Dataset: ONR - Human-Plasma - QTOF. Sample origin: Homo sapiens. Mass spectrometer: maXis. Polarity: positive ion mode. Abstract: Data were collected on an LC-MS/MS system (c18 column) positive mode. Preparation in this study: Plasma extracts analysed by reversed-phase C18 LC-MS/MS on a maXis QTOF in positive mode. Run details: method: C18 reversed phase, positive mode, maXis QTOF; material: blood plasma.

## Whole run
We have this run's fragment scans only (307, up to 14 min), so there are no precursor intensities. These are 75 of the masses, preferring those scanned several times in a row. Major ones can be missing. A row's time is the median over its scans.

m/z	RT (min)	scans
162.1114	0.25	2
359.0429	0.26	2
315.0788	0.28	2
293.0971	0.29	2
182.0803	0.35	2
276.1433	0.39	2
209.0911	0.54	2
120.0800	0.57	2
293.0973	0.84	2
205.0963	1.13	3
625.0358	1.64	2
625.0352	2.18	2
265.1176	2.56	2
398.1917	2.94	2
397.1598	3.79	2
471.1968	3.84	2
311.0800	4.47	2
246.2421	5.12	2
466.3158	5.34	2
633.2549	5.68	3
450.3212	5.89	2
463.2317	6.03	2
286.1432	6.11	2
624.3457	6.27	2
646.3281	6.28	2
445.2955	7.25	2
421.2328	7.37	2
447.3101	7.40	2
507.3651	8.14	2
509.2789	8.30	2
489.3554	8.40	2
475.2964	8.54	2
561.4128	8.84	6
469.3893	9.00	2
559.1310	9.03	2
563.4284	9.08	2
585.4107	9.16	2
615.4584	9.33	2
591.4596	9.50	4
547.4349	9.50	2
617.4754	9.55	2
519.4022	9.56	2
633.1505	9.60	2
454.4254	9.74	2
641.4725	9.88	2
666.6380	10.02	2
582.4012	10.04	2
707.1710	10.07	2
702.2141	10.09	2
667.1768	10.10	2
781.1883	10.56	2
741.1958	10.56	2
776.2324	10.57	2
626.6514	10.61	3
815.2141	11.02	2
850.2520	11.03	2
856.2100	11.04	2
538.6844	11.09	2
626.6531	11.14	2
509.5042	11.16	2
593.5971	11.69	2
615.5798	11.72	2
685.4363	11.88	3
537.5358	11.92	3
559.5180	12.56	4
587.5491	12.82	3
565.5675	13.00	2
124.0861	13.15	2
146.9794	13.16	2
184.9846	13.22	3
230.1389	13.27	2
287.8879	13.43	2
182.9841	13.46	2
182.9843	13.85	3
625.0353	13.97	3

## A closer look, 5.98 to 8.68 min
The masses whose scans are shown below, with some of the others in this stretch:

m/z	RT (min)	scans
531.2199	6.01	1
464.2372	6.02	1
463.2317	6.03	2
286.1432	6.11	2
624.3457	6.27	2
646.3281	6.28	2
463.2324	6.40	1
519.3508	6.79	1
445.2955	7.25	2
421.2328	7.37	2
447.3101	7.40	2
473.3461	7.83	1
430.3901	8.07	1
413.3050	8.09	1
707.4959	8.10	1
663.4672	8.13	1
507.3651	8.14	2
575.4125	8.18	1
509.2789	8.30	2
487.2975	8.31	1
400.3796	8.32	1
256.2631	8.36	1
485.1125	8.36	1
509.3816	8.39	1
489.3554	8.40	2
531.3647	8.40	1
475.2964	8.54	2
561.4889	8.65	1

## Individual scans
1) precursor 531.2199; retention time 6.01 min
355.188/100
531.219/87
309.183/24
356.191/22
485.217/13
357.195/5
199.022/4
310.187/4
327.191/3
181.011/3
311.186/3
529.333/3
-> Likely formula C26H36O10 ([M+Na]+, ion C26H36NaO10+). Confidence 0.90.
Peak formulas, by exact mass: m/z 199.022 C8H7O6+; m/z 531.219 C26H36NaO10+ precursor

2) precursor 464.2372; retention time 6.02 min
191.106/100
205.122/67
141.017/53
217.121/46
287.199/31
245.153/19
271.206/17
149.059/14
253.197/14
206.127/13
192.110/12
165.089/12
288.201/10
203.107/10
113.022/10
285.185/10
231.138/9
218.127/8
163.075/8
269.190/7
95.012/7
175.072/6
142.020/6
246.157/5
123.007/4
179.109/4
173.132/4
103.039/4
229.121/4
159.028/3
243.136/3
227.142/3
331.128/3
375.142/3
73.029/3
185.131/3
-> Tentative composition C25H35O8+. The selected precursor is its M+1 isotope peak. Confidence 0.74.

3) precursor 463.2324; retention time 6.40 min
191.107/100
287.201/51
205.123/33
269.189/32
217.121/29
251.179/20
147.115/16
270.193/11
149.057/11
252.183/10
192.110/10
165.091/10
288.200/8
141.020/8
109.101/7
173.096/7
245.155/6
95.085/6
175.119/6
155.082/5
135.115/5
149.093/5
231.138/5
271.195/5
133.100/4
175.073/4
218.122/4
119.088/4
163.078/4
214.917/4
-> Tentative composition C25H35O8+. Confidence 0.84.
Peak formulas, by exact mass: m/z 95.085 C7H11+; m/z 109.101 C8H13+; m/z 133.100 C10H13+; m/z 147.115 C11H15+; m/z 165.091 C10H13O2+; m/z 173.096 C12H13O+; m/z 175.073 C11H11O2+; m/z 191.107 C12H15O2+; m/z 205.123 C13H17O2+; m/z 217.121 C14H17O2+; m/z 231.138 C15H19O2+; m/z 251.179 C19H23+; m/z 269.189 C19H25O+

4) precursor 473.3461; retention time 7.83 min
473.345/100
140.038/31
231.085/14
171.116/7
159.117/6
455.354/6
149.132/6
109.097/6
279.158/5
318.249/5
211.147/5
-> By mass alone: 171.116 C13H15+, 159.117 C12H15+, 149.132 C11H17+. Formula: undetermined. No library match.

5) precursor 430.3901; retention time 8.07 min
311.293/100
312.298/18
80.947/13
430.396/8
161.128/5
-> Tentative composition C25H52NO4+. A better scan would help confirm this. Confidence 0.85.
Peak formulas, by exact mass: m/z 311.293 C20H39O2+

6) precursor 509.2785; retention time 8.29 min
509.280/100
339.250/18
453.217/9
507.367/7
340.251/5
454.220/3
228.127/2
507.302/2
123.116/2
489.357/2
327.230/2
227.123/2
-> Tentative composition C29H43NaO4P+. Another ion of the same compound would help confirm this.

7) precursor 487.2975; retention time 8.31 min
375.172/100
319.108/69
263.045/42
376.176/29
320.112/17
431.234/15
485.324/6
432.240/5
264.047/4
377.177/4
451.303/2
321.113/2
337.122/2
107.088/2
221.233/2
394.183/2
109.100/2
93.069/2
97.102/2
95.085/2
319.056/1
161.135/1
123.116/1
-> Tentatively CC(C)(C)c1cc2c(c(C(C)(C)C)c1)OP(=O)(O)Oc1c(cc(C(C)(C)C)cc1C(C)(C)C)C2 (C29H43O4P, [M+H]+). Confidence 0.58. Class: Organic phosphoric acids and derivatives.
Peak formulas, by exact mass: m/z 263.045 C13H12O4P+; m/z 319.108 C17H20O4P+; m/z 375.172 C21H28O4P+; m/z 431.234 C25H36O4P+
Ranked candidates for C29H43O4P [M+H]+: CC(C)(C)c1cc2c(c(C(C)(C)C)c1)OP(=O)(O)Oc1c(cc(C(C)(C)C)cc1C(C)(C)C)C2, p=0.58; not listed, p=0.42

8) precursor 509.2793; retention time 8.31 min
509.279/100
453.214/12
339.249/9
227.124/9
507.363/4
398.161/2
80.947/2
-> Appears at about the same time as scan 7, and together they fit one molecule, C29H43O4P, as [M+H]+ there and [M+Na]+ here. So this ion is probably C29H43NaO4P+.

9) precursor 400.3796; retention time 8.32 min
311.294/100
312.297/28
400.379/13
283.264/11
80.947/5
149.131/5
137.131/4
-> Tentative composition C24H50NO3+. Confidence 0.86.
Peak formulas, by exact mass: m/z 137.131 C10H17+; m/z 149.131 C11H17+; m/z 311.294 C20H39O2+; m/z 400.379 C24H50NO3+ precursor
Ranked candidates for C24H50NO3 [M]+: 2-hydroxyethyl-dimethyl-(2-octadecanoyloxyethyl)azanium, CCCCCCCCCCCCCCCCCC(=O)OCC[N+](C)(C)CCO, p=0.45; not listed, p=0.55

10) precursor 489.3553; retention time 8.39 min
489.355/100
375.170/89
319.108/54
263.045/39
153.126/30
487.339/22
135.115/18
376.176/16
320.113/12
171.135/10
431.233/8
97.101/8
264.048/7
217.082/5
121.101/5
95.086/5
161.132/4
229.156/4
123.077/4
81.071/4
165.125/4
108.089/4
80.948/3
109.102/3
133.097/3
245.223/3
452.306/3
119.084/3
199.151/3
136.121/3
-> Tentative composition C30H49O5+. This spectrum alone may not be enough to confirm it. Much of the strong signal is not assigned to this ion.

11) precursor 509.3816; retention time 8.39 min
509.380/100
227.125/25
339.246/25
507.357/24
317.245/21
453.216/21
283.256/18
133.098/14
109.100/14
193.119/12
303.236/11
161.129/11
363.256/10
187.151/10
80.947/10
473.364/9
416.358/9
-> Tentative composition C30H53O6+.

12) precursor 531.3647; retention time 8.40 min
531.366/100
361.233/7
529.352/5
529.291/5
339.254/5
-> Tentative composition C30H52NaO6+. Another ion of the same compound would help confirm this.

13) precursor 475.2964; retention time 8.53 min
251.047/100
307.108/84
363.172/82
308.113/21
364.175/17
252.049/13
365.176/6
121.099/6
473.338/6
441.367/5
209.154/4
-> Likely formula C28H43O4P ([M+H]+, ion C28H44O4P+). Confidence 0.89. Class: Organic phosphoric acids and derivatives.
Peak formulas, by exact mass: m/z 121.099 C9H13+; m/z 307.108 C16H20O4P+; m/z 363.172 C20H28O4P+

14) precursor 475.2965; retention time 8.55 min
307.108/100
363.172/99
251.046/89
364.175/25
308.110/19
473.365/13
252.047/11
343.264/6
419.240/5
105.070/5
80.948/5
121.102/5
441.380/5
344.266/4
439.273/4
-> Likely formula C28H43O4P ([M+H]+, ion C28H44O4P+). Confidence 0.89. Class: Organic phosphoric acids and derivatives.
Peak formulas, by exact mass: m/z 105.070 C8H9+; m/z 307.108 C16H20O4P+; m/z 363.172 C20H28O4P+

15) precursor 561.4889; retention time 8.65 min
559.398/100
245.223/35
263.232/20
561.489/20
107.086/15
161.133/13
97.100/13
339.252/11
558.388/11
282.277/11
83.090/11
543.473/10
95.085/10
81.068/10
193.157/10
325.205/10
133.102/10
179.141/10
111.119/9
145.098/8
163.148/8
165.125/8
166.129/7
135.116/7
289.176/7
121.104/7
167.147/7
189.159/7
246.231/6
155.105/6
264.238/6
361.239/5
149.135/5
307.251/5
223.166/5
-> Tentative composition C36H65O4+. A better scan would help confirm this.

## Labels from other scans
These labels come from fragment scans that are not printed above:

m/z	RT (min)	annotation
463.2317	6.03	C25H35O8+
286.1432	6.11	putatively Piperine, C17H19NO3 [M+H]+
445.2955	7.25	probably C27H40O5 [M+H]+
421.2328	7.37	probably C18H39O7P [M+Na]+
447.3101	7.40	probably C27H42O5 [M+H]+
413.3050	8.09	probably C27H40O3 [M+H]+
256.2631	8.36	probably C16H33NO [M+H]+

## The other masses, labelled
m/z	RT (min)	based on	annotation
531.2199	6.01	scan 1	probably C26H36O10 [M+Na]+
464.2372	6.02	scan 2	perhaps an isotope peak of C25H35O8+
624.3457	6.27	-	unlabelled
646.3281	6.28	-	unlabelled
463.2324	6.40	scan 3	tentatively C25H35O8+
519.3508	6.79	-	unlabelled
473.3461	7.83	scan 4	unlabelled
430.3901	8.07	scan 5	tentatively C25H52NO4+
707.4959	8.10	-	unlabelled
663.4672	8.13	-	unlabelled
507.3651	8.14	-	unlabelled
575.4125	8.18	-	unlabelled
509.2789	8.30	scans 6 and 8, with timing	probably [M+Na]+ of the molecule that gives 487.2975 (C29H43O4P), usually a lab contaminant
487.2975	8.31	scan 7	tentatively CC(C)(C)c1cc2c(c(C(C)(C)C)c1)OP(=O)(O)Oc1c(cc(C(C)(C)C)cc1C(C)(C)C)C2, C29H43O4P [M+H]+, usually a lab contaminant
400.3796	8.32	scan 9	tentatively C24H50NO3+
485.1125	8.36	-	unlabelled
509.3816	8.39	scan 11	tentatively C30H53O6+
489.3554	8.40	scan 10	tentatively C30H49O5+ (the spectrum may be mixed)
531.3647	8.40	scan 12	tentatively C30H52NaO6+
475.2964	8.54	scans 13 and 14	probably C28H43O4P [M+H]+
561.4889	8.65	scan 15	tentatively C36H65O4+

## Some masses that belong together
- At 8.31 min, 2 masses probably come from one molecule, tentatively CC(C)(C)c1cc2c(c(C(C)(C)C)c1)OP(=O)(O)Oc1c(cc(C(C)(C)C)cc1C(C)(C)C)C2 (C29H43O4P), usually a lab contaminant: 487.2975 [M+H]+ and 509.2789 [M+Na]+.